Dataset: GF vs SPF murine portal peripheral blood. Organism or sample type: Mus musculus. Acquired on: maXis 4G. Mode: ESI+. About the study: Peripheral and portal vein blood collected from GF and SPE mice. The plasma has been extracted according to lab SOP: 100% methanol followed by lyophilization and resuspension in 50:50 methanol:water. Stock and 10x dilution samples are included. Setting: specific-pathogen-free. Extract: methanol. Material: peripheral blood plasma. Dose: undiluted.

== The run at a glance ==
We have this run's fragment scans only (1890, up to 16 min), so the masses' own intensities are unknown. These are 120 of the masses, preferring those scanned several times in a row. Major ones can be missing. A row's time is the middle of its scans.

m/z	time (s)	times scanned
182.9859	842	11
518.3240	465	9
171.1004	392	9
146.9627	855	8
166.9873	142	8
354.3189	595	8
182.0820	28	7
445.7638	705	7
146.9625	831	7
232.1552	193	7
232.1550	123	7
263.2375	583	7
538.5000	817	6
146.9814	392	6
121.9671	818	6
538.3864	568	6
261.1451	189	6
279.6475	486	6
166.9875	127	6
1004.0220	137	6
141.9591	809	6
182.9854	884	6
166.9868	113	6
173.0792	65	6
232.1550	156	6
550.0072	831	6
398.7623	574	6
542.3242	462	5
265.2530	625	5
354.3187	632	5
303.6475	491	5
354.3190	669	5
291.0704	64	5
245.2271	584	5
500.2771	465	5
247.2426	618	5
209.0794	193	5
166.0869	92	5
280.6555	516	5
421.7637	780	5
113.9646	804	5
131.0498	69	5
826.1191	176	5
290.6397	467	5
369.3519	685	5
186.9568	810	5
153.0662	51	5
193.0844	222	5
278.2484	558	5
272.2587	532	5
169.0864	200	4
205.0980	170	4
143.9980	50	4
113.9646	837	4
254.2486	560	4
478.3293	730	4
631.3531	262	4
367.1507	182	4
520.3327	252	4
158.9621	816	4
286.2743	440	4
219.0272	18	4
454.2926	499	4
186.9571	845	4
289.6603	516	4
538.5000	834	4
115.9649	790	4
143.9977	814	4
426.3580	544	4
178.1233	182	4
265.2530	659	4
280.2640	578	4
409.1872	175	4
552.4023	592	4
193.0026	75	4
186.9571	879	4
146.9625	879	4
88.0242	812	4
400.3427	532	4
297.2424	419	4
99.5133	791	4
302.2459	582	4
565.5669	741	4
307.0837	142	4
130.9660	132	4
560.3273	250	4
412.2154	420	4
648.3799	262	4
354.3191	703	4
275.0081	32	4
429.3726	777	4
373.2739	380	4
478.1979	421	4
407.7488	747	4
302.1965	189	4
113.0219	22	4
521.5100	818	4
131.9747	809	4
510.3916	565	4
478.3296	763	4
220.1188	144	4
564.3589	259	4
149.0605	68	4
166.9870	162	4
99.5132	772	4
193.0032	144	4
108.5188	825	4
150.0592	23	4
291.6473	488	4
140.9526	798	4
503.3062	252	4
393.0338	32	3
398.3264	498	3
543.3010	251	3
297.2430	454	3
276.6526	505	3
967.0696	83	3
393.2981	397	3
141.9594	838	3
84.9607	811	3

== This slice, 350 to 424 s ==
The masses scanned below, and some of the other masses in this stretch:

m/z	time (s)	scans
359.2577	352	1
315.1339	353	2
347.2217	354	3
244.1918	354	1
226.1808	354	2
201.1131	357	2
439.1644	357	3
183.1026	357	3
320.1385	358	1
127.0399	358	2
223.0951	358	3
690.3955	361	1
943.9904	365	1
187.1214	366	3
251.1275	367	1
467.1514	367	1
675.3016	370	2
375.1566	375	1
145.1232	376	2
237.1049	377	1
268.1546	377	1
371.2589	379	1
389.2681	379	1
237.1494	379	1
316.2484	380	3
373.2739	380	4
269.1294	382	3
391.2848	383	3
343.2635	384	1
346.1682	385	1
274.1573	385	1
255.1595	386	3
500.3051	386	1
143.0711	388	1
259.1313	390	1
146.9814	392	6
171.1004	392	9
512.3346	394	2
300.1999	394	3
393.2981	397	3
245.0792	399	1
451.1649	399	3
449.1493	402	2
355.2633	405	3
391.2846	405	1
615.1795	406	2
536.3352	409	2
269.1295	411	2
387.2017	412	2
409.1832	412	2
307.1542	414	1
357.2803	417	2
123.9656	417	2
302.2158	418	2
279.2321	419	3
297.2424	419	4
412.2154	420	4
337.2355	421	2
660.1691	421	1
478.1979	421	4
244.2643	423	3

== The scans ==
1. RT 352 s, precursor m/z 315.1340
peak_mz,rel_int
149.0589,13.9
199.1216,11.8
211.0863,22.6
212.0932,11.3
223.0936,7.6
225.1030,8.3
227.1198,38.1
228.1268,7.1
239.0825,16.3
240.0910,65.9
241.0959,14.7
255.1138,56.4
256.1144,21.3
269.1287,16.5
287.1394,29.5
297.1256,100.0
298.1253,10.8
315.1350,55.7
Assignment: C17H19N2O4+; most likely C17H18N2O4 as [M+H]+. No structure assigned. (p = 0.94).
Peak formulas, by exact mass:
315.1350 C17H19N2O4+ precursor
297.1256 C17H17N2O3+ (loss of H2O)
255.1138 C15H15N2O2+ (loss of C2H4O2)
240.0910 C14H12N2O2+•
239.0825 C14H11N2O2+ (loss of C3H8O2)
227.1198 C14H15N2O+ (loss of C3H4O3)
225.1030 C14H13N2O+ (loss of C3H6O3)
212.0932 C10H14NO4+

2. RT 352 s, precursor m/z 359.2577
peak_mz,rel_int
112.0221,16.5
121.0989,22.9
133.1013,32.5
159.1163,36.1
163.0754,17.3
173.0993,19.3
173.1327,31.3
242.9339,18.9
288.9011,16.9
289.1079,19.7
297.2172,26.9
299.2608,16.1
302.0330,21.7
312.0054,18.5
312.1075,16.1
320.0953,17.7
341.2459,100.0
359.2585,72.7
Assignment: Tentative composition C23H35O3+. Some main peaks are unassigned, so the spectrum may be mixed.

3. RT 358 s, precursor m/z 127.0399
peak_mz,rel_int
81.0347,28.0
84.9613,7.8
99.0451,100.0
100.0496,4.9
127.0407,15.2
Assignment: The ion is C6H7O3+. (p = 0.92).
Peak formulas, by exact mass:
127.0407 C6H7O3+ precursor
99.0451 C5H7O2+ (loss of CO)
81.0347 C5H5O+ (loss of CH2O2)

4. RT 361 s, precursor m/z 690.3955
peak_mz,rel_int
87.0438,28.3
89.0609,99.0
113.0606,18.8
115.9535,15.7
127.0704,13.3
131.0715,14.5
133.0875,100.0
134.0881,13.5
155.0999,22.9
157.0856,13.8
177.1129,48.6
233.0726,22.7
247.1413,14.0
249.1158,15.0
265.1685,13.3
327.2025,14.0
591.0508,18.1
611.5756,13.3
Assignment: By mass alone: 131.0715 C6H11O3+, 113.0606 C6H9O2+, 89.0609 C4H9O2+. Commonly read as 89.0609 (polyethylene glycol unit), though other structures fit.

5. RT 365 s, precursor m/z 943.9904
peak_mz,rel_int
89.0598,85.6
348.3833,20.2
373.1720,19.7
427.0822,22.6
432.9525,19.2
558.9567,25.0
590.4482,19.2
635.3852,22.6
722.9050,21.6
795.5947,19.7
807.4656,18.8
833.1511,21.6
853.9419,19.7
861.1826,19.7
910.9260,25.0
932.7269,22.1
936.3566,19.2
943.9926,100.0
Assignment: By mass alone: 89.0598 C4H9O2+. Commonly read as 89.0598 (polyethylene glycol unit), though other structures fit.

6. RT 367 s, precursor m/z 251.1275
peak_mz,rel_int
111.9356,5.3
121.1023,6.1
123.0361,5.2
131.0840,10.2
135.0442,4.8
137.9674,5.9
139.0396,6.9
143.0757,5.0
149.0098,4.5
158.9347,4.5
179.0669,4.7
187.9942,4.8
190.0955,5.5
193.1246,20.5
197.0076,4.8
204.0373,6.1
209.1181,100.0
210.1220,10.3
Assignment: The ion is C14H19O4+. (p = 0.93).
Peak formulas, by exact mass:
209.1181 C12H17O3+ (loss of C2H2O)
139.0396 C7H7O3+
135.0442 C8H7O2+
121.1023 C9H13+

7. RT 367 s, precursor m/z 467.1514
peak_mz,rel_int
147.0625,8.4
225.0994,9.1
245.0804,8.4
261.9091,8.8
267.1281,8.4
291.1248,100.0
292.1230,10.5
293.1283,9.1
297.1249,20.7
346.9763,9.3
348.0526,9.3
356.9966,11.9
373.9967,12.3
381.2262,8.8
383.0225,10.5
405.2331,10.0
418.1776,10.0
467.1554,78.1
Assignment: Tentative composition C20H28NaO11+. This scan alone may not settle the call. (p = 0.77).
Peak formulas, by exact mass:
467.1554 C20H28NaO11+ precursor
291.1248 C16H19O5+
245.0804 C12H14NaO4+

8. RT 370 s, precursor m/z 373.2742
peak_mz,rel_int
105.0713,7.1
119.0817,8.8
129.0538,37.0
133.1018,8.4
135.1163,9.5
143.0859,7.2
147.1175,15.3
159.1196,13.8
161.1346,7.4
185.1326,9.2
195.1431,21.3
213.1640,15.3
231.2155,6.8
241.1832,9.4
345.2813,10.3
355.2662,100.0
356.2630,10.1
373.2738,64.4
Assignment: The ion is C24H37O3+. (p = 0.99). Likely class: Steroids and steroid derivatives.
Peak formulas, by exact mass:
373.2738 C24H37O3+ precursor
355.2662 C24H35O2+ (loss of H2O)
345.2813 C23H37O2+ (loss of CO)
185.1326 C14H17+
147.1175 C11H15+
143.0859 C11H11+
133.1018 C10H13+
105.0713 C8H9+

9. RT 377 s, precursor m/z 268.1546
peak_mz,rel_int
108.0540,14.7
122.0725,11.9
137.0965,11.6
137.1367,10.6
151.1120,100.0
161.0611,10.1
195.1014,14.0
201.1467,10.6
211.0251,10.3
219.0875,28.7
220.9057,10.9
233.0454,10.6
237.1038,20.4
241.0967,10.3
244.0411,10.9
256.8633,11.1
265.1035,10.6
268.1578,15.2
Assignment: Tentative composition C14H22NO4+.

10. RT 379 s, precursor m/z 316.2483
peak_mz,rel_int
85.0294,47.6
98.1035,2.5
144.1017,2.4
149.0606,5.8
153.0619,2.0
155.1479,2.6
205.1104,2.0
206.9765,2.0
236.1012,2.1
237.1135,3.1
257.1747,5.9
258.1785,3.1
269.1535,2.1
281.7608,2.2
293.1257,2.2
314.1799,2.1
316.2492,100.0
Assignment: acylcarnitine; CAR 10:0; C17H33NO4; [M+H]+.
Peak formulas, by exact mass:
316.2492 C17H34NO4+ precursor
149.0606 C9H9O2+
85.0294 C4H5O2+

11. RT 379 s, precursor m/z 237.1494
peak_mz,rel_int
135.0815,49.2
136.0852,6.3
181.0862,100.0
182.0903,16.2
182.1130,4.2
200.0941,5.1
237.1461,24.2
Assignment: The ion is C14H21O3+. This scan alone may not settle the call. (p = 0.94).
Peak formulas, by exact mass:
181.0862 C10H13O3+ (loss of C4H8)
135.0815 C9H11O+

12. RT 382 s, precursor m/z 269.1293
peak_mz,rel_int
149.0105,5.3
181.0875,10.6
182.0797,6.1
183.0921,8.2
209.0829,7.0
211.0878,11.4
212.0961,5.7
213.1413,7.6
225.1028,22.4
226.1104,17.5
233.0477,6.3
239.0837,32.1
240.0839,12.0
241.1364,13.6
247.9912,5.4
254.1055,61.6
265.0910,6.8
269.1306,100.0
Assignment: Tentative composition C16H17N2O2+. (p = 0.84).
Peak formulas, by exact mass:
269.1306 C16H17N2O2+ precursor
254.1055 C15H14N2O2+•
239.0837 C14H11N2O2+ (loss of C2H6)
226.1104 C14H14N2O+•
225.1028 C14H13N2O+ (loss of C2H4O)
211.0878 C13H11N2O+ (loss of C3H6O)
183.0921 C12H11N2+ (loss of C4H6O2)

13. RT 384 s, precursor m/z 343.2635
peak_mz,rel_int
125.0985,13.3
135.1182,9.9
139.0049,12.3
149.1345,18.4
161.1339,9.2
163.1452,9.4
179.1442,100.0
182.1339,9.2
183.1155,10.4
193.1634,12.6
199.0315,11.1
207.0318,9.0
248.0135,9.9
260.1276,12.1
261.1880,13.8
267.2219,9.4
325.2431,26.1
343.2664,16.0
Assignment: Tentative composition C23H35O2+. This scan alone may not settle the call.

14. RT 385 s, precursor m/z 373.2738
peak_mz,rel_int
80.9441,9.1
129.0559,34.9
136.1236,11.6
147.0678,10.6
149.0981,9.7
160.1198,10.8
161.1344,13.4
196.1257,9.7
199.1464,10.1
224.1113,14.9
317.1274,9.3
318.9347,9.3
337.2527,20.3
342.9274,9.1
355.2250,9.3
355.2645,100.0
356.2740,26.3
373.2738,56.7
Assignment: The ion is C24H37O3+. (p = 0.98).
Peak formulas, by exact mass:
373.2738 C24H37O3+ precursor
356.2740 C24H36O2+•
355.2645 C24H35O2+ (loss of H2O)
161.1344 C12H17+
129.0559 C6H9O3+

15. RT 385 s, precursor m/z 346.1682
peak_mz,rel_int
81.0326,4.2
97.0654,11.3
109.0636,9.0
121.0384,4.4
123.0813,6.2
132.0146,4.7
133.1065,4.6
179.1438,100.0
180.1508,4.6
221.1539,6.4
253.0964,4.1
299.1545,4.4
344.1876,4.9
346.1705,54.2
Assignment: The ion is C16H28NO5S+. This scan alone may not settle the call. (p = 0.90).
Peak formulas, by exact mass:
346.1705 C16H28NO5S+ precursor
179.1438 C12H19O+
123.0813 C8H11O+
97.0654 C6H9O+

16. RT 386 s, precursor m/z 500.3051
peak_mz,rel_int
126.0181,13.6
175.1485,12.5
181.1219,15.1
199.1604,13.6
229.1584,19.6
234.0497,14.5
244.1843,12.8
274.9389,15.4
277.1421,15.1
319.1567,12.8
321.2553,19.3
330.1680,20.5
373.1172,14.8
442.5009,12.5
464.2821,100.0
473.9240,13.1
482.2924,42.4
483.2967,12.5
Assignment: Tentative composition C26H46NO6S+. This scan alone may not settle the call.

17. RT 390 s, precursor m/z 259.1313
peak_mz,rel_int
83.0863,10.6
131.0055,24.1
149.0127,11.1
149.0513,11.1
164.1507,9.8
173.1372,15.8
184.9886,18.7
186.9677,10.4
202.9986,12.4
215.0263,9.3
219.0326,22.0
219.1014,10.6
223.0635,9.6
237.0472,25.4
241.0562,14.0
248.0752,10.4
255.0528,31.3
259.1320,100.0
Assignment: By mass alone: 83.0863 C6H11+.

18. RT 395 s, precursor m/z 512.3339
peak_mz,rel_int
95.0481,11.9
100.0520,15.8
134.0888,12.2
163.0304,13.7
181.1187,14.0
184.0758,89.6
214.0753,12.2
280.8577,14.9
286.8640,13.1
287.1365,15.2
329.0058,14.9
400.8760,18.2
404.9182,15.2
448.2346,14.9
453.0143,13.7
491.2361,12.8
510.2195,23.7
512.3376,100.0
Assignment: Tentative composition C24H51NO8P+.

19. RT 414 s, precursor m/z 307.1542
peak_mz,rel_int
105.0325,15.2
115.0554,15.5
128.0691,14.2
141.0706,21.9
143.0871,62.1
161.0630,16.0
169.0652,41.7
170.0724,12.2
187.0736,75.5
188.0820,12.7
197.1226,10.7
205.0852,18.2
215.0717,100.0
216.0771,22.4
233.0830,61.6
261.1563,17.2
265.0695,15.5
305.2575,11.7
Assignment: The ion is C17H23O5+.

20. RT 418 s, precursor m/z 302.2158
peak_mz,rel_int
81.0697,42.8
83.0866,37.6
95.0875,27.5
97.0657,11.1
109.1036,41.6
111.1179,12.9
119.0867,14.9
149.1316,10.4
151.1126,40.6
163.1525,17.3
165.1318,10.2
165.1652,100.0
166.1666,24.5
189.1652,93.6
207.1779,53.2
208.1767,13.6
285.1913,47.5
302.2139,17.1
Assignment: The ion is C16H32NO2S+. (p = 0.97).
Peak formulas, by exact mass:
302.2139 C16H32NO2S+ precursor
189.1652 C14H21+
165.1652 C12H21+
151.1126 C10H15O+
119.0867 C9H11+
111.1179 C8H15+
97.0657 C6H9O+
83.0866 C6H11+
81.0697 C6H9+

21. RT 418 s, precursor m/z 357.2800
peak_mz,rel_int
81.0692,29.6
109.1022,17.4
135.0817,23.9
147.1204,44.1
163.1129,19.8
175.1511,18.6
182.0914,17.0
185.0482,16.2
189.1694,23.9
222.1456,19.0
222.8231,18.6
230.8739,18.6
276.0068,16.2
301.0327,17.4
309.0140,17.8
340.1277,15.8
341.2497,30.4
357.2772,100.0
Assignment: By mass alone: 163.1129 C11H15O+, 135.0817 C9H11O+, 109.1022 C8H13+.

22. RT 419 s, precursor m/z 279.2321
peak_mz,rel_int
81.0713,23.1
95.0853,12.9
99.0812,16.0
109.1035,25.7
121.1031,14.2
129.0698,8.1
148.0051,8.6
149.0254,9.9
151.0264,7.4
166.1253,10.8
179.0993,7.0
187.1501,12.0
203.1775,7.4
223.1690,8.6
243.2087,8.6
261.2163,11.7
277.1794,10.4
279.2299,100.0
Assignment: By mass alone: 99.0812 C6H11O+.

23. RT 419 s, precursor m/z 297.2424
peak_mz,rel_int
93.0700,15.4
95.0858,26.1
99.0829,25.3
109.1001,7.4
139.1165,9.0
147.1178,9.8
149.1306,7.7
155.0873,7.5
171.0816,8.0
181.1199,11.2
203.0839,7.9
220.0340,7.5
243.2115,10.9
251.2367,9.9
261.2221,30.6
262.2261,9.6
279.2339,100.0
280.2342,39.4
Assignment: The ion is C18H33O3+. (p = 1.00).
Peak formulas, by exact mass:
279.2339 C18H31O2+ (loss of H2O)
261.2221 C18H29O+ (loss of 2 H2O)
243.2115 C18H27+ (loss of 3 H2O)
147.1178 C11H15+
95.0858 C7H11+
93.0700 C7H9+

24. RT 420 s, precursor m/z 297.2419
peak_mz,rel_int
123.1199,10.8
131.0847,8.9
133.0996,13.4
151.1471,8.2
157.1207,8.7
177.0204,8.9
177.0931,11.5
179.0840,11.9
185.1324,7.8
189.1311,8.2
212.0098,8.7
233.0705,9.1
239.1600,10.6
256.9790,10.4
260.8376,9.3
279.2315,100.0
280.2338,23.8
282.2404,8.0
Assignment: The ion is C18H33O3+. This scan alone may not settle the call.

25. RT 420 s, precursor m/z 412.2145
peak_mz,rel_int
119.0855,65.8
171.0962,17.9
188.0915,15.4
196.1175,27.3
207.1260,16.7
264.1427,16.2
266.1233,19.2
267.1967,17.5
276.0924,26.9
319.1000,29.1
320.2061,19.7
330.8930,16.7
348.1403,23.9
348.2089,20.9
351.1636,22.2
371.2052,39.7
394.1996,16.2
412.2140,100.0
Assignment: By mass alone: 119.0855 C9H11+.

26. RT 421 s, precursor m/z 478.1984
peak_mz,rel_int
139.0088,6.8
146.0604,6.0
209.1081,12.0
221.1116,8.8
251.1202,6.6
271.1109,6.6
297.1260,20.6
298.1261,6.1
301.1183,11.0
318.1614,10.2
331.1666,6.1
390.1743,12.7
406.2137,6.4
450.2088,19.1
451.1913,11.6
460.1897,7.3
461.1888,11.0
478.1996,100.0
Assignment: Losses from the precursor: H2O to 460.1897, HCN to 451.1913.

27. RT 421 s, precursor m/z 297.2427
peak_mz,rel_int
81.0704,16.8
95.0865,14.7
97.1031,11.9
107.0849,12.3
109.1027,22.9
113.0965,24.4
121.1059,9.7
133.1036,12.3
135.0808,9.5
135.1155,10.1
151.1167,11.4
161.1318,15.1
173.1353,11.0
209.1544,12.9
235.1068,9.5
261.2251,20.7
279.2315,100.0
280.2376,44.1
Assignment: The ion is C18H33O3+.

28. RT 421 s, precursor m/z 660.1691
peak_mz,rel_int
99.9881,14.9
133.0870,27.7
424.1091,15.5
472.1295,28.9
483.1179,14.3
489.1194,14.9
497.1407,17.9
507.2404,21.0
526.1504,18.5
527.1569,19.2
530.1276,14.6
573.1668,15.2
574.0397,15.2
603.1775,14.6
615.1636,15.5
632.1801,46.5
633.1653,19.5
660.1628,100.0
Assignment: By mass alone: 133.0870 C6H13O3+. Commonly read as 133.0870 (polyethylene glycol unit), though other structures fit.

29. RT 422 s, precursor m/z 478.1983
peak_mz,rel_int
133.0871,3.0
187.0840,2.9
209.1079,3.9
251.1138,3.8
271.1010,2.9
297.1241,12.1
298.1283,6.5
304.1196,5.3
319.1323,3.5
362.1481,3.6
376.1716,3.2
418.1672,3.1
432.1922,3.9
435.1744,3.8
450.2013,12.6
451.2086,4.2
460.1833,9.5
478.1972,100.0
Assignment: By mass alone: 133.0871 C6H13O3+. Commonly read as 133.0871 (polyethylene glycol unit), though other structures fit.

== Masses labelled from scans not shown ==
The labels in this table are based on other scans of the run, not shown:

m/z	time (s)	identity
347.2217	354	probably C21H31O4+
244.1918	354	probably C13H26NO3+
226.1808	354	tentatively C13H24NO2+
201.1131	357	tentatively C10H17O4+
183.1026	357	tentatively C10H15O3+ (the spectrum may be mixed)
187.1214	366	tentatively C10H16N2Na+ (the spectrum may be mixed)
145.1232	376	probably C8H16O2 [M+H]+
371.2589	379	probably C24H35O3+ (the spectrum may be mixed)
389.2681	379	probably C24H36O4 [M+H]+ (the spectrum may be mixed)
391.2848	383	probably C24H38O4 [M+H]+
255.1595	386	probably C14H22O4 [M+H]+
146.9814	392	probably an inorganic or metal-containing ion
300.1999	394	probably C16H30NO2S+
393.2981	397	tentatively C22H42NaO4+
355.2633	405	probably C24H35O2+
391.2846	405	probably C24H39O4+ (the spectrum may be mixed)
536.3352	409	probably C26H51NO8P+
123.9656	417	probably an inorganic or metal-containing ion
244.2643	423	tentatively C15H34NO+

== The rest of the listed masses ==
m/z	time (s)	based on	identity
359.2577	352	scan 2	tentatively C23H35O3+ (the spectrum may be mixed)
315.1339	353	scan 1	probably C17H18N2O4 [M+H]+
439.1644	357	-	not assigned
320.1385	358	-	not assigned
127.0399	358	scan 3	C6H7O3+
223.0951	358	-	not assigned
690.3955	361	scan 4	not assigned
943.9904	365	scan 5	not assigned
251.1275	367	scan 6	C14H19O4+
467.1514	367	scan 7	tentatively C20H28NaO11+
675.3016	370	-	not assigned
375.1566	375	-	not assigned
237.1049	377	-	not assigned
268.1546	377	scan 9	tentatively C14H22NO4+
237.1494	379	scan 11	probably C14H21O3+
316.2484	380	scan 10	CAR 10:0, C17H33NO4 [M+H]+
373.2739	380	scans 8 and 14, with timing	probably [M+H-H2O]+ of the molecule that gives 391.2848 (C24H38O4)
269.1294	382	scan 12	tentatively C16H17N2O2+
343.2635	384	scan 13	tentatively C23H35O2+
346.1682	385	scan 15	probably C16H28NO5S+
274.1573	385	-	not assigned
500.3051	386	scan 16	tentatively C26H46NO6S+
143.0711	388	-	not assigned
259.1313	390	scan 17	not assigned
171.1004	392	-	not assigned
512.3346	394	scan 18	tentatively C24H51NO8P+
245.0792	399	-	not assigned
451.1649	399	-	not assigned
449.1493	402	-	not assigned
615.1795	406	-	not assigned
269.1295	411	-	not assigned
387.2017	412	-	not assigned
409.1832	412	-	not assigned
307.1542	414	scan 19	probably C17H23O5+
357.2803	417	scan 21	not assigned
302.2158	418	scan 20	C16H32NO2S+
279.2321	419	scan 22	not assigned
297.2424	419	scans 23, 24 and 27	C18H33O3+
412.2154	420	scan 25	not assigned
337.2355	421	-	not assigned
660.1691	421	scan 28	not assigned
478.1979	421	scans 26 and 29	not assigned

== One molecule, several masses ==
- At 383 s, 2 masses probably come from one molecule, C24H38O4: 391.2848 [M+H]+ and 373.2739 [M+H-H2O]+.